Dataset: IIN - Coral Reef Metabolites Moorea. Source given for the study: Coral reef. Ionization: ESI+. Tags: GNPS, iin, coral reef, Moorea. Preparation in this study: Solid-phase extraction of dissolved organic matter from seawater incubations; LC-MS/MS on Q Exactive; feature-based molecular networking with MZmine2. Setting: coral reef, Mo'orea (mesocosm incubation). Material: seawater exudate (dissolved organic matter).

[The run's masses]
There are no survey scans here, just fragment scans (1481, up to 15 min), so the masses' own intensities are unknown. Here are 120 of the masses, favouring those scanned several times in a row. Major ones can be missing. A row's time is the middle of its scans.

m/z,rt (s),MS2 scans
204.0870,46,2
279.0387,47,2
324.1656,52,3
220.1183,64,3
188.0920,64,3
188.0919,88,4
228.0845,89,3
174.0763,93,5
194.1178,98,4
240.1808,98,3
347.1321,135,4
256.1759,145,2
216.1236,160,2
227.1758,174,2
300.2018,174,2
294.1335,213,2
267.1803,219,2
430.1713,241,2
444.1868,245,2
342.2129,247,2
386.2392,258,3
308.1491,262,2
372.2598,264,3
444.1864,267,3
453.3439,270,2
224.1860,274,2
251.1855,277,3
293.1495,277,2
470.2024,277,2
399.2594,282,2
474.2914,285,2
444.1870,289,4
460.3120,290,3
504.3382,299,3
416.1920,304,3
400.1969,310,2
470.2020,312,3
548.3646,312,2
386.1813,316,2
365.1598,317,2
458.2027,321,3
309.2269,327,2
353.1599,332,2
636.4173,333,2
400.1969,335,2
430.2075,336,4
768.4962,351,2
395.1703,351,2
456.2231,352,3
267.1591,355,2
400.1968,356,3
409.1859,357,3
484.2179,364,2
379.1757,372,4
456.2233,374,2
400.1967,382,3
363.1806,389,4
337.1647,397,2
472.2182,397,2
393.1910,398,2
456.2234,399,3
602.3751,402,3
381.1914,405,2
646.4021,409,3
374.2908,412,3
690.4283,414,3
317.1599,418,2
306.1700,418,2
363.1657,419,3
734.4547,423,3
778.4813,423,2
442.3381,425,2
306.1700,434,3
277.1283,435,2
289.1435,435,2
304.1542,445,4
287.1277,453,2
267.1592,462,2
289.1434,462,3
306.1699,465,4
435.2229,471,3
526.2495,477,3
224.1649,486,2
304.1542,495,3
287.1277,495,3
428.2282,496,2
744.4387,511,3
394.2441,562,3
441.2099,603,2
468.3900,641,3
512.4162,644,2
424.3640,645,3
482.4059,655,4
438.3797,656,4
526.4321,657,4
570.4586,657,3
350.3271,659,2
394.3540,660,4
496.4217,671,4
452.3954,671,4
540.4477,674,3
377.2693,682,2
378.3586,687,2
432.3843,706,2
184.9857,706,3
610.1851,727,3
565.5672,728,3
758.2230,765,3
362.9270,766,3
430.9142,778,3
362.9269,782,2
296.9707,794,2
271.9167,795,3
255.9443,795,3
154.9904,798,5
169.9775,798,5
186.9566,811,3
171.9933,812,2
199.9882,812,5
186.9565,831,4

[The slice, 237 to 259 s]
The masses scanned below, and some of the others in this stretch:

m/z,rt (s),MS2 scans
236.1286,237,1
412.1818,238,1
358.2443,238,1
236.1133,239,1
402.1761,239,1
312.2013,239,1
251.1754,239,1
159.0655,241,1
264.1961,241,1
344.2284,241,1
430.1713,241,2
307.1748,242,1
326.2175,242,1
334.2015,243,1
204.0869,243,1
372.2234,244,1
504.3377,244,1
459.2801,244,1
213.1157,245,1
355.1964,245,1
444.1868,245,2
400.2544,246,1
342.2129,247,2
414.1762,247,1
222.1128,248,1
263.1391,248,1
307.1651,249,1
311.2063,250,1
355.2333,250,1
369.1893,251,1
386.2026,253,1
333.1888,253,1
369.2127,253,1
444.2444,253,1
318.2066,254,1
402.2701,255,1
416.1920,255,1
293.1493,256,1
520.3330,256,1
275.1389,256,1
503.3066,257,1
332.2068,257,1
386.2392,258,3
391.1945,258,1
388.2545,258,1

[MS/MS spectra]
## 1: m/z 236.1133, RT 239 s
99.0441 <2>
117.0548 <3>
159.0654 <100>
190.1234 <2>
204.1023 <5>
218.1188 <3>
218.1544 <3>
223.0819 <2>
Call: [M+NH4]+ of C9H14O6, probably triacetin, CC(=O)OCC(COC(C)=O)OC(C)=O.
Peak formulas, by exact mass:
- 159.0654 = C7H11O4+
Chance of each structure for C9H14O6 [M+NH4]+:
- 0.81 triacetin, CC(=O)OCC(COC(C)=O)OC(C)=O
- 0.04 1,1-diacetyloxypropan-2-yl acetate, CC(=O)OC(C)C(OC(C)=O)OC(C)=O
- 0.15 not listed

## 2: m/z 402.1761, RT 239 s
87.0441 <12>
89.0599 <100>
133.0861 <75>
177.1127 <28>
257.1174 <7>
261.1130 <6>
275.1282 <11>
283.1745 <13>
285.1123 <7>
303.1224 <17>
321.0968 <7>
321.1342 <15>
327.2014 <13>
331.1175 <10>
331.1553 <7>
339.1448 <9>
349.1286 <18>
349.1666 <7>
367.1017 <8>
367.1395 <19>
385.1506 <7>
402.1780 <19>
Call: C18H28NO9+; most likely C18H24O9 as [M+NH4]+. No structure assigned.
Peak formulas, by exact mass:
- 87.0441 = C4H7O2+
- 89.0599 = C4H9O2+
- 133.0861 = C6H13O3+
- 177.1127 = C8H17O4+
- 257.1174 = C16H17O3+
- 261.1130 = C15H17O4+
- 275.1282 = C16H19O4+
- 285.1123 = C17H17O4+
- 303.1224 = C17H19O5+
- 321.0968 = C16H17O7+
- 321.1342 = C17H21O6+
- 331.1175 = C18H19O6+
- 339.1448 = C17H23O7+
- 349.1286 = C18H21O7+
- 367.1395 = C18H23O8+
- 385.1506 = C18H25O9+
- 402.1780 = C18H28NO9+ (precursor)

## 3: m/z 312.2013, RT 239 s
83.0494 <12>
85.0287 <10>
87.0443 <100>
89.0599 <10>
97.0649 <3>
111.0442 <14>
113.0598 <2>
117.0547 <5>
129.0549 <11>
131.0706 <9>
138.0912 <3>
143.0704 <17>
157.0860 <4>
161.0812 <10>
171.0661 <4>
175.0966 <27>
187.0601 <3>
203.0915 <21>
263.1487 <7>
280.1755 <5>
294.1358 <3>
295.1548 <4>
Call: C13H30NO7+; most likely C13H26O7 as [M+NH4]+. No structure assigned.
Peak formulas, by exact mass:
- 83.0494 = C5H7O+
- 85.0287 = C4H5O2+
- 87.0443 = C4H7O2+
- 89.0599 = C4H9O2+
- 111.0442 = C6H7O2+
- 117.0547 = C5H9O3+
- 129.0549 = C6H9O3+
- 131.0706 = C6H11O3+
- 143.0704 = C7H11O3+
- 157.0860 = C8H13O3+
- 161.0812 = C7H13O4+
- 263.1487 = C12H23O6+
- 280.1755 = C12H26NO6+

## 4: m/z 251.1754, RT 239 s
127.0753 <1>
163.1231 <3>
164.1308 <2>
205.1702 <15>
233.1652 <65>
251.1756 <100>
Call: C14H23N2O2+; most likely C14H22N2O2 as [M+H]+. No structure assigned.
Peak formulas, by exact mass:
- 163.1231 = C10H15N2+
- 205.1702 = C13H21N2+
- 233.1652 = C14H21N2O+
- 251.1756 = C14H23N2O2+ (precursor)

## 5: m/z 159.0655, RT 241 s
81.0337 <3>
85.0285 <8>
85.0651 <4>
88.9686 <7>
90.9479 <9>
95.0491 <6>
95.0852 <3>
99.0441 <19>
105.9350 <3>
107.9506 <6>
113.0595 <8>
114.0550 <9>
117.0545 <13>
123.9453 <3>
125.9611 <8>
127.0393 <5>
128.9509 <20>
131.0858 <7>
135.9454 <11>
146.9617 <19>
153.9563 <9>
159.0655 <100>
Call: Composition C7H11O4+; not identified further. May be an in-source fragment.

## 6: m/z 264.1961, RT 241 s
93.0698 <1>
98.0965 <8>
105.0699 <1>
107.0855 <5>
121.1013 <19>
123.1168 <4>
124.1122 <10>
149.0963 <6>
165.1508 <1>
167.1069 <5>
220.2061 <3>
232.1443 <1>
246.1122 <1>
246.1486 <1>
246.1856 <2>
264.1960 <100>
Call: Composition C16H26NO2+; not identified further.
Peak formulas, by exact mass:
- 93.0698 = C7H9+
- 98.0965 = C6H12N+
- 105.0699 = C8H9+
- 107.0855 = C8H11+
- 121.1013 = C9H13+
- 123.1168 = C9H15+
- 124.1122 = C8H14N+
- 149.0963 = C10H13O+
- 167.1069 = C10H15O2+
- 220.2061 = C15H26N+
- 246.1856 = C16H24NO+
- 264.1960 = C16H26NO2+ (precursor)

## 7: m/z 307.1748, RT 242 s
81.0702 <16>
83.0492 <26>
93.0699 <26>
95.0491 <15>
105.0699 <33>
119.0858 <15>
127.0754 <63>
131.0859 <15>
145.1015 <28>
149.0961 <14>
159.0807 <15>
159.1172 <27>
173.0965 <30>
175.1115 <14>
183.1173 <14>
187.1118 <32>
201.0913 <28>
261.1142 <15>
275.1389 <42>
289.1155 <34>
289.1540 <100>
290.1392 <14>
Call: By mass alone: 159.1172 C12H15+, 145.1015 C11H13+, 131.0859 C10H11+, 127.0754 C7H11O2+, 119.0858 C9H11+, 105.0699 C8H9+, 95.0491 C6H7O+, 93.0699 C7H9+, 83.0492 C5H7O+, 81.0702 C6H9+.

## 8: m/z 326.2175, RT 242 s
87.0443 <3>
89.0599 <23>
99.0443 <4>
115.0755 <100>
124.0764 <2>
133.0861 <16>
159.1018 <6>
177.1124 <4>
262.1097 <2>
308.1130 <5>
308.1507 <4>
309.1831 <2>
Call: C14H32NO7+; most likely C14H28O7 as [M+NH4]+. No structure assigned.
Peak formulas, by exact mass:
- 89.0599 = C4H9O2+
- 99.0443 = C5H7O2+
- 115.0755 = C6H11O2+
- 133.0861 = C6H13O3+
- 159.1018 = C8H15O3+
Chance of each structure for C14H28O7 [M+NH4]+:
- 0.41 CC(=O)CCOCCOCCOCCOCCOCCO
- 0.26 C=COCCOCCOCCOCCOCCOCCO
- 0.03 CCCC(=O)OCCOCCOCCOCCOCCO
- 0.30 not listed

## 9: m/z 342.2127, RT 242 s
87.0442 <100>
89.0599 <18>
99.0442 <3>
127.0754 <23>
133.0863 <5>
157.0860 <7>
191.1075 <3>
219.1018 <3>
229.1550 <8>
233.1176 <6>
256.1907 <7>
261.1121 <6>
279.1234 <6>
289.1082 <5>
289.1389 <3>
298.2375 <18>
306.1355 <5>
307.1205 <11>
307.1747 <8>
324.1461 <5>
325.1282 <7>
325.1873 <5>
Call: C14H32NO8+; most likely C14H28O8 as [M+NH4]+. No structure assigned.
Peak formulas, by exact mass:
- 87.0442 = C4H7O2+
- 89.0599 = C4H9O2+
- 127.0754 = C7H11O2+
- 133.0863 = C6H13O3+
- 157.0860 = C8H13O3+
- 307.1747 = C14H27O7+
- 325.1873 = C14H29O8+
Chance of each structure for C14H28O8 [M+NH4]+:
- 0.21 formylmethyl hexaethylene glycol, O=CCOCCOCCOCCOCCOCCOCCO
- 0.79 not listed

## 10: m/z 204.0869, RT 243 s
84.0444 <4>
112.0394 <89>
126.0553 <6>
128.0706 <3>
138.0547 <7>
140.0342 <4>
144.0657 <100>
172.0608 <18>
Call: Composition C8H14NO5+; not identified further.
Peak formulas, by exact mass:
- 112.0394 = C5H6NO2+
- 126.0553 = C6H8NO2+
- 138.0547 = C7H8NO2+
- 140.0342 = C6H6NO3+
- 144.0657 = C6H10NO3+
- 172.0608 = C7H10NO4+

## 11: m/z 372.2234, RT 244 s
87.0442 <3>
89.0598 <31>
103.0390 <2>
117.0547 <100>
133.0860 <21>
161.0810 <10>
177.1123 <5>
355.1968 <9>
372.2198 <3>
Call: [M+NH4]+ of C15H30O9, probably COC(=O)COCCOCCOCCOCCOCCOCCO. Class: Carboxylic acids and derivatives.
Peak formulas, by exact mass:
- 89.0598 = C4H9O2+
- 117.0547 = C5H9O3+
- 133.0860 = C6H13O3+
- 161.0810 = C7H13O4+
- 177.1123 = C8H17O4+
- 355.1968 = C15H31O9+
- 372.2198 = C15H34NO9+ (precursor)
Chance of each structure for C15H30O9 [M+NH4]+:
- 0.73 COC(=O)COCCOCCOCCOCCOCCOCCO
- 0.05 O=C(O)CCOCCOCCOCCOCCOCCOCCO
- 0.22 not listed

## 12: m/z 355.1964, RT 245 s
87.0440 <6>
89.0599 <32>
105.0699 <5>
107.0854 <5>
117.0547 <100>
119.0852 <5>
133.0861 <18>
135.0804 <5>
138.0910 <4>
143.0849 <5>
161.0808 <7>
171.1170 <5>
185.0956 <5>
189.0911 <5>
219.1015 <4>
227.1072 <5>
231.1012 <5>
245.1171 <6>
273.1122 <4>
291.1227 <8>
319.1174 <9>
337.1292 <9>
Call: Appears at about the same time as scan 11, and together they fit one molecule, C15H30O9, as [M+NH4]+ there and [M+H]+ here. Tentatively COC(=O)COCCOCCOCCOCCOCCOCCO or a related isomer (C15H30O9, [M+H]+). Class: Carboxylic acids and derivatives.
Peak formulas, by exact mass:
- 87.0440 = C4H7O2+
- 89.0599 = C4H9O2+
- 105.0699 = C8H9+
- 107.0854 = C8H11+
- 117.0547 = C5H9O3+
- 119.0852 = C9H11+
- 133.0861 = C6H13O3+
- 135.0804 = C9H11O+
- 143.0849 = C11H11+
- 161.0808 = C7H13O4+
- 171.1170 = C13H15+
- 185.0956 = C13H13O+
- 189.0911 = C12H13O2+
Chance of each structure for C15H30O9 [M+H]+:
- 0.27 COC(=O)COCCOCCOCCOCCOCCOCCO
- 0.73 not listed

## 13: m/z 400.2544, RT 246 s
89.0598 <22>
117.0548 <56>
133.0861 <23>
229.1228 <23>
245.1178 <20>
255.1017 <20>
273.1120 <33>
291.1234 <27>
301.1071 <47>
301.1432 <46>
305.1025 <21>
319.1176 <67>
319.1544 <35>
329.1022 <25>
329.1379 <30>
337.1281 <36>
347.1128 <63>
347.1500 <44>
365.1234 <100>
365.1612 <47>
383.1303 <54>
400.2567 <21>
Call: C17H38NO9+; most likely C17H34O9 as [M+NH4]+. No structure assigned. Some main peaks are unassigned, so the spectrum may be mixed.

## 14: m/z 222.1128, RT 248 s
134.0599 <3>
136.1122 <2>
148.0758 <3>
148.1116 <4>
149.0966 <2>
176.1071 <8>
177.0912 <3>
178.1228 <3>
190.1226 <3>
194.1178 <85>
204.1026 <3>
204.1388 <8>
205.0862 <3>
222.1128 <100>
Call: Composition C12H16NO3+; not identified further.
Peak formulas, by exact mass:
- 148.1116 = C10H14N+
- 176.1071 = C11H14NO+
- 194.1178 = C11H16NO2+
- 205.0862 = C12H13O3+
- 222.1128 = C12H16NO3+ (precursor)

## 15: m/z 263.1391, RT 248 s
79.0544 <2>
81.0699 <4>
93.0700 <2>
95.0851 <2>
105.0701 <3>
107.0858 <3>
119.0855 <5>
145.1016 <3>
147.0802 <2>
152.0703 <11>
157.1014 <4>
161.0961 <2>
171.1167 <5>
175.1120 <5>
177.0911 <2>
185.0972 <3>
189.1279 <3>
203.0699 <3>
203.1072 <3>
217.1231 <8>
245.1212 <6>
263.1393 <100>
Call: Composition C14H19N2O3+; not identified further. Another ion of the same compound would help confirm this.
Peak formulas, by exact mass:
- 79.0544 = C6H7+
- 81.0699 = C6H9+
- 93.0700 = C7H9+
- 95.0851 = C7H11+
- 105.0701 = C8H9+
- 107.0858 = C8H11+
- 119.0855 = C9H11+
- 145.1016 = C11H13+
- 147.0802 = C10H11O+
- 152.0703 = C8H10NO2+
- 157.1014 = C12H13+
- 161.0961 = C11H13O+
- 171.1167 = C13H15+
- 175.1120 = C12H15O+
- 177.0911 = C11H13O2+
- 185.0972 = C13H13O+
- 189.1279 = C13H17O+
- 203.0699 = C12H11O3+
- 203.1072 = C13H15O2+
- 263.1393 = C14H19N2O3+ (precursor)

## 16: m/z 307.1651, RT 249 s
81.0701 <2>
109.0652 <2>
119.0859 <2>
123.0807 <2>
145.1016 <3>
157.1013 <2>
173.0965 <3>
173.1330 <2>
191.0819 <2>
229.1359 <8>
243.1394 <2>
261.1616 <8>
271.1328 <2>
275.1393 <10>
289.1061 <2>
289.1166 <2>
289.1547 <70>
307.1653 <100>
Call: C16H23N2O4+; most likely C16H22N2O4 as [M+H]+. No structure assigned.
Peak formulas, by exact mass:
- 145.1016 = C11H13+
- 173.0965 = C12H13O+
- 275.1393 = C15H19N2O3+
- 289.1547 = C16H21N2O3+
- 307.1653 = C16H23N2O4+ (precursor)

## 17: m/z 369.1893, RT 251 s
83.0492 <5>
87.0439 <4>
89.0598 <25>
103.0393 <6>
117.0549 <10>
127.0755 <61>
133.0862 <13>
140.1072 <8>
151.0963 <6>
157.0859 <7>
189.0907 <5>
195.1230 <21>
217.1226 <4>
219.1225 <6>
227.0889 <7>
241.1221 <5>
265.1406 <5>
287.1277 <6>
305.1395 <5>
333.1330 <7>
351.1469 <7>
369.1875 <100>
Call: By mass alone: 157.0859 C8H13O3+, 140.1072 C8H14NO+, 133.0862 C6H13O3+, 127.0755 C7H11O2+, 117.0549 C5H9O3+, 103.0393 C4H7O3+, 89.0598 C4H9O2+, 87.0439 C4H7O2+, 83.0492 C5H7O+. Often a marker: 133.0862 (polyethylene glycol unit), 89.0598 (polyethylene glycol unit); isomers are possible.

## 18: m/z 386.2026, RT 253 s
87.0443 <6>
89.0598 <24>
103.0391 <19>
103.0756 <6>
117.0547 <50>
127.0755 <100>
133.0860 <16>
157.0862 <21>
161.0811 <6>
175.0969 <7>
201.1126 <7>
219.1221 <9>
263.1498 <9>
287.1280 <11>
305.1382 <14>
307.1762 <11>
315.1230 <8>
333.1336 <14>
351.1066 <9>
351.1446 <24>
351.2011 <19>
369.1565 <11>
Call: Tentative composition C15H32NO10+.
Peak formulas, by exact mass:
- 87.0443 = C4H7O2+
- 89.0598 = C4H9O2+
- 103.0391 = C4H7O3+
- 103.0756 = C5H11O2+
- 117.0547 = C5H9O3+
- 127.0755 = C7H11O2+
- 133.0860 = C6H13O3+
- 157.0862 = C8H13O3+
- 161.0811 = C7H13O4+
- 175.0969 = C8H15O4+
- 201.1126 = C10H17O4+
- 219.1221 = C10H19O5+
- 263.1498 = C12H23O6+
- 307.1762 = C14H27O7+

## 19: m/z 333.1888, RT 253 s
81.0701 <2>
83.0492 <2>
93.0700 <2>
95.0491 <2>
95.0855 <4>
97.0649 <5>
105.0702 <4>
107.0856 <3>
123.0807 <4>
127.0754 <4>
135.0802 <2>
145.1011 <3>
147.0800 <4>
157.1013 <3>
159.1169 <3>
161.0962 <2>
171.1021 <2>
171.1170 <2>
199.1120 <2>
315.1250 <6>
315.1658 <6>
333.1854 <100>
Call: By mass alone: 171.1170 C13H15+, 159.1169 C12H15+, 157.1013 C12H13+, 145.1011 C11H13+, 127.0754 C7H11O2+, 123.0807 C8H11O+, 107.0856 C8H11+, 105.0702 C8H9+, 97.0649 C6H9O+, 95.0855 C7H11+, 95.0491 C6H7O+, 93.0700 C7H9+, 83.0492 C5H7O+, 81.0701 C6H9+.

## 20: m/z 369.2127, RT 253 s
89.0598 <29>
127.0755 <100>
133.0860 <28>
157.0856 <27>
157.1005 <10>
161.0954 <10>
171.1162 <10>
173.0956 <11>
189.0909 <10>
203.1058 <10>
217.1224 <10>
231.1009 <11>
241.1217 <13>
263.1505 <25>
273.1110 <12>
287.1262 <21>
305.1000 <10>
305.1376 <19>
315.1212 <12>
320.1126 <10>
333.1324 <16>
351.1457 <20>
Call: C16H33O9+; most likely C16H32O9 as [M+H]+. No structure assigned.
Peak formulas, by exact mass:
- 89.0598 = C4H9O2+
- 127.0755 = C7H11O2+
- 133.0860 = C6H13O3+
- 157.0856 = C8H13O3+
- 157.1005 = C12H13+
- 161.0954 = C11H13O+
- 171.1162 = C13H15+
- 173.0956 = C12H13O+
- 189.0909 = C12H13O2+

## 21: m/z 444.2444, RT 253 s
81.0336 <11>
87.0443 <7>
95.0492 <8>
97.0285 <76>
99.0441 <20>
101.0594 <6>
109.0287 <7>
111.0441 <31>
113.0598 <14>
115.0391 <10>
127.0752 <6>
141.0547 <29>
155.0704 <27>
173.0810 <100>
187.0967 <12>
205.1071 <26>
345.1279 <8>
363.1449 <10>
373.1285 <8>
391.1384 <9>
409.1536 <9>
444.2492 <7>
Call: C18H38NO11+; most likely C18H34O11 as [M+NH4]+. No structure assigned. Class: Organooxygen compounds.
Peak formulas, by exact mass:
- 81.0336 = C5H5O+
- 87.0443 = C4H7O2+
- 95.0492 = C6H7O+
- 97.0285 = C5H5O2+
- 99.0441 = C5H7O2+
- 101.0594 = C5H9O2+
- 109.0287 = C6H5O2+
- 111.0441 = C6H7O2+
- 113.0598 = C6H9O2+
- 115.0391 = C5H7O3+
- 127.0752 = C7H11O2+
- 141.0547 = C7H9O3+
- 155.0704 = C8H11O3+
- 173.0810 = C8H13O4+
- 187.0967 = C9H15O4+
- 205.1071 = C9H17O5+
- 444.2492 = C18H38NO11+ (precursor)
Chance of each structure for C18H34O11 [M+NH4]+:
- 0.27 COCC1OC(OC2C(COC)OC(O)C(OC)C2OC)C(OC)C(OC)C1O
- 0.06 COCC1OC(OC2C(CO)OC(O)C(OC)C2OC)C(OC)C(OC)C1OC
- 0.67 not listed

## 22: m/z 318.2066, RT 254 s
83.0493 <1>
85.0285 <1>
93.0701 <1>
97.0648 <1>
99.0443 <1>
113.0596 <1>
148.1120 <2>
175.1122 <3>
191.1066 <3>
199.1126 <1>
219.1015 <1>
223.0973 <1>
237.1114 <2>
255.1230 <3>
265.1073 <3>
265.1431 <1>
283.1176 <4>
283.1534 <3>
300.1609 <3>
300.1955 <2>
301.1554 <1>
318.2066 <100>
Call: Tentative composition C19H28NO3+.
Peak formulas, by exact mass:
- 83.0493 = C5H7O+
- 85.0285 = C4H5O2+
- 93.0701 = C7H9+
- 97.0648 = C6H9O+
- 99.0443 = C5H7O2+
- 113.0596 = C6H9O2+
- 148.1120 = C10H14N+
- 175.1122 = C12H15O+
- 191.1066 = C12H15O2+
- 199.1126 = C14H15O+
- 219.1015 = C13H15O3+
- 300.1955 = C19H26NO2+
- 318.2066 = C19H28NO3+ (precursor)

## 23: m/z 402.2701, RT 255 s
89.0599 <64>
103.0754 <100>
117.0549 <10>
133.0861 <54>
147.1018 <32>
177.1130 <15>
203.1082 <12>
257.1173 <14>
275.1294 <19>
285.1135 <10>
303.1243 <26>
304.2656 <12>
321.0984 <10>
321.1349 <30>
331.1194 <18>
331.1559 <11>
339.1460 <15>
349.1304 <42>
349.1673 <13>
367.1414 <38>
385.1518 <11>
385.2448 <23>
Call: Tentatively COCCOCCOCCOCCOCCOCCOCCOCCO or a related isomer (C17H36O9, [M+NH4]+).
Peak formulas, by exact mass:
- 89.0599 = C4H9O2+
- 103.0754 = C5H11O2+
- 117.0549 = C5H9O3+
- 133.0861 = C6H13O3+
- 147.1018 = C7H15O3+
- 177.1130 = C8H17O4+
- 385.2448 = C17H37O9+
Chance of each structure for C17H36O9 [M+NH4]+:
- 0.35 COCCOCCOCCOCCOCCOCCOCCOCCO
- 0.03 2,3-bis[2-[2-(2-methoxyethoxy)ethoxy]ethoxy]propan-1-ol, COCCOCCOCCOCC(CO)OCCOCCOCCOC
- 0.62 not listed

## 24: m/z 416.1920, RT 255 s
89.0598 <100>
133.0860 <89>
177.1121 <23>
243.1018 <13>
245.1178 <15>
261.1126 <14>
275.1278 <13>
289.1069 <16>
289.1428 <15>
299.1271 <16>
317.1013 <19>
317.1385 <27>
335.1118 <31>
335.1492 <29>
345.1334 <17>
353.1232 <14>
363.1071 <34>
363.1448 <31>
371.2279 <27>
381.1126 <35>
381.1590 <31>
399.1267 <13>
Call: C19H30NO9+; most likely C19H26O9 as [M+NH4]+. No structure assigned.
Peak formulas, by exact mass:
- 89.0598 = C4H9O2+
- 133.0860 = C6H13O3+
- 177.1121 = C8H17O4+
- 275.1278 = C16H19O4+
- 289.1069 = C16H17O5+
- 289.1428 = C17H21O4+
- 299.1271 = C18H19O4+
- 317.1013 = C17H17O6+
- 317.1385 = C18H21O5+
- 335.1118 = C17H19O7+
- 335.1492 = C18H23O6+
- 345.1334 = C19H21O6+
- 353.1232 = C17H21O8+
- 363.1448 = C19H23O7+

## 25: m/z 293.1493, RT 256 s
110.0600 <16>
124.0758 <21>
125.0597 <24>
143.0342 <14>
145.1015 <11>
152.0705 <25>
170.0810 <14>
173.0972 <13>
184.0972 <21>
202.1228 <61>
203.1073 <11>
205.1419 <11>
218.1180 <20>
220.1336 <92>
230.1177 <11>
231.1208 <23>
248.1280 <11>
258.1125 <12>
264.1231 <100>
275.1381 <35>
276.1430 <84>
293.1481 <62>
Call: Precursor loses H2O to 275.1381, H2O + NH3 to 258.1125, CH3NO to 248.1280, C2H5NO2 to 218.1180. By mass alone: 145.1015 C11H13+, 143.0342 C6H7O4+, 125.0597 C7H9O2+, 124.0758 C7H10NO+, 110.0600 C6H8NO+.

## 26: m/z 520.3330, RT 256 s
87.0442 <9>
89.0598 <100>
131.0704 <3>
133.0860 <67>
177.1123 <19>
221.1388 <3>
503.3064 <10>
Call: C22H46O12, seen as [M+NH4]+. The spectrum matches undecaethylene glycol, OCCOCCOCCOCCOCCOCCOCCOCCOCCOCCOCCO (MSI level 2). Compound class: Organic oxygen compounds / Organooxygen compounds.
Peak formulas, by exact mass:
- 87.0442 = C4H7O2+
- 89.0598 = C4H9O2+
- 131.0704 = C6H11O3+
- 133.0860 = C6H13O3+
- 177.1123 = C8H17O4+
- 221.1388 = C10H21O5+
- 503.3064 = C22H47O12+

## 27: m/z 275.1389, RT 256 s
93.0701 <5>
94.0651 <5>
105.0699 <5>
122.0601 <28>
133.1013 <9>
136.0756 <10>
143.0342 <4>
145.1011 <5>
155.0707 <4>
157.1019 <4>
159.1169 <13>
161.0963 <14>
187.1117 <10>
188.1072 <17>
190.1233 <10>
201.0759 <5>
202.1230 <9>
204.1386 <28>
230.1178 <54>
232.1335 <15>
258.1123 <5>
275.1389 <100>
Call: Composition C15H19N2O3+; not identified further.
Peak formulas, by exact mass:
- 93.0701 = C7H9+
- 94.0651 = C6H8N+
- 105.0699 = C8H9+
- 122.0601 = C7H8NO+
- 133.1013 = C10H13+
- 136.0756 = C8H10NO+
- 145.1011 = C11H13+
- 155.0707 = C8H11O3+
- 157.1019 = C12H13+
- 159.1169 = C12H15+
- 161.0963 = C11H13O+
- 187.1117 = C13H15O+
- 188.1072 = C12H14NO+
- 190.1233 = C12H16NO+
- 202.1230 = C13H16NO+
- 204.1386 = C13H18NO+
- 230.1178 = C14H16NO2+
- 232.1335 = C14H18NO2+
- 258.1123 = C15H16NO3+
- 275.1389 = C15H19N2O3+ (precursor)

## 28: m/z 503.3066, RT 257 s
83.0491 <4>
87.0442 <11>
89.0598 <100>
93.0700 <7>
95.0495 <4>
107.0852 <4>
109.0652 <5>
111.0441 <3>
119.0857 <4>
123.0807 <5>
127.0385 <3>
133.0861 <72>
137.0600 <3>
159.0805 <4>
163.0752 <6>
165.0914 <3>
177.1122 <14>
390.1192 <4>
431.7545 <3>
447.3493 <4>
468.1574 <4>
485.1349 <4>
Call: Appears at about the same time as scan 26, and the two masses fit one molecule, C22H46O12, as [M+NH4]+ there and [M+H]+ here. [M+H]+ of C22H46O12, probably undecaethylene glycol, OCCOCCOCCOCCOCCOCCOCCOCCOCCOCCOCCO. A better scan would help confirm this.
Peak formulas, by exact mass:
- 87.0442 = C4H7O2+
- 89.0598 = C4H9O2+
- 93.0700 = C7H9+
- 95.0495 = C6H7O+
- 109.0652 = C7H9O+
- 123.0807 = C8H11O+
- 133.0861 = C6H13O3+
- 159.0805 = C11H11O+
- 163.0752 = C10H11O2+
- 177.1122 = C8H17O4+
Chance of each structure for C22H46O12 [M+H]+:
- 0.70 undecaethylene glycol, OCCOCCOCCOCCOCCOCCOCCOCCOCCOCCOCCO
- 0.30 not listed

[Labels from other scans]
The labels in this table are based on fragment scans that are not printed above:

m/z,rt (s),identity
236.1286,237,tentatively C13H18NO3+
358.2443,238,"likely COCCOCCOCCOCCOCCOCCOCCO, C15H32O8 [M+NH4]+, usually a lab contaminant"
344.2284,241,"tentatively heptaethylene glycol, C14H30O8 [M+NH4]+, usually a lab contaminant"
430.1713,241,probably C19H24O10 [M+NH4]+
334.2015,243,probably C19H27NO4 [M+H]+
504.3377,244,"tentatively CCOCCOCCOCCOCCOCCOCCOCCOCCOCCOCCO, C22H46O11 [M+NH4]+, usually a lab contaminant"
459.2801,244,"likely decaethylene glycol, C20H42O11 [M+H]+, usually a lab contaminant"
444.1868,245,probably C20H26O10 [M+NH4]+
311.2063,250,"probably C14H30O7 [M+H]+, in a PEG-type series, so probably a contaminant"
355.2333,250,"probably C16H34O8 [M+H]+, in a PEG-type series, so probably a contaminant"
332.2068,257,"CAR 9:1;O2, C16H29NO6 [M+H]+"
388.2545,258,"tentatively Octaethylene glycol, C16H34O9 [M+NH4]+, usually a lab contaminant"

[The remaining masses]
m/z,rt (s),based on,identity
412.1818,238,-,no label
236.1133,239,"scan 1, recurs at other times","likely triacetin, C9H14O6 [M+NH4]+ (perhaps background, or a peak's tail)"
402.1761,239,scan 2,probably C18H24O9 [M+NH4]+
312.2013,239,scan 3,probably C13H26O7 [M+NH4]+
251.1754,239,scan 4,probably C14H22N2O2 [M+H]+
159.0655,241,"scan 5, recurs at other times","probably C7H11O4+ (perhaps background, or a peak's tail)"
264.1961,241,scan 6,C16H26NO2+
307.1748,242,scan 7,no label
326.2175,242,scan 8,probably C14H28O7 [M+NH4]+
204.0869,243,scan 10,C8H14NO5+
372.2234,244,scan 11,"likely COC(=O)COCCOCCOCCOCCOCCOCCO, C15H30O9 [M+NH4]+, usually a lab contaminant"
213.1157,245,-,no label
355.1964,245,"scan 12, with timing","probably [M+H]+ of the molecule that gives 372.2234 (likely COC(=O)COCCOCCOCCOCCOCCOCCO), usually a lab contaminant"
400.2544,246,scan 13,probably C17H34O9 [M+NH4]+ (the spectrum may be mixed)
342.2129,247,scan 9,"probably C14H28O8 [M+NH4]+, in a PEG-type series, so probably a contaminant"
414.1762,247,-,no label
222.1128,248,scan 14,C12H16NO3+
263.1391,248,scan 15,probably C14H19N2O3+
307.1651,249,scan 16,probably C16H22N2O4 [M+H]+
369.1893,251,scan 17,no label
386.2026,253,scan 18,tentatively C15H32NO10+
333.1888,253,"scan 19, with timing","probably [M+Na]+ of the molecule that gives 311.2063 (C14H30O7), in a PEG-type series, so probably a contaminant"
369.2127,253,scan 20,probably C16H32O9 [M+H]+
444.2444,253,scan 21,probably C18H34O11 [M+NH4]+
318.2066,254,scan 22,tentatively C19H28NO3+
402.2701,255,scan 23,"tentatively COCCOCCOCCOCCOCCOCCOCCOCCO or an isomer, C17H36O9 [M+NH4]+, usually a lab contaminant"
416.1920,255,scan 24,probably C19H26O9 [M+NH4]+
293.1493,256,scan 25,no label
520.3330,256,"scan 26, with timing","probably [M+NH4]+ of the molecule that gives 503.3066 (likely undecaethylene glycol), usually a lab contaminant"
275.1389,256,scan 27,C15H19N2O3+
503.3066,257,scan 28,"likely undecaethylene glycol, C22H46O12 [M+H]+, usually a lab contaminant"
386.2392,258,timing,probably [M+NH4]+ of the molecule that gives 369.2127 (C16H32O9)
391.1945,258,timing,probably [M+Na]+ of the molecule that gives 369.2127 (C16H32O9)

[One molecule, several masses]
- At 244 s, 2 masses probably come from one molecule, likely COC(=O)COCCOCCOCCOCCOCCOCCO (C15H30O9), usually a lab contaminant: 372.2234 [M+NH4]+ and 355.1964 [M+H]+.
- At 250 s, 2 masses probably come from one molecule, C14H30O7, in a PEG-type series, so probably a contaminant: 311.2063 [M+H]+ and 333.1888 [M+Na]+.
- At 253 s, 3 masses probably come from one molecule, C16H32O9: 369.2127 [M+H]+, 391.1945 [M+Na]+ and 386.2392 [M+NH4]+.
- At 257 s, 2 masses probably come from one molecule, likely undecaethylene glycol (C22H46O12), usually a lab contaminant: 503.3066 [M+H]+ and 520.3330 [M+NH4]+.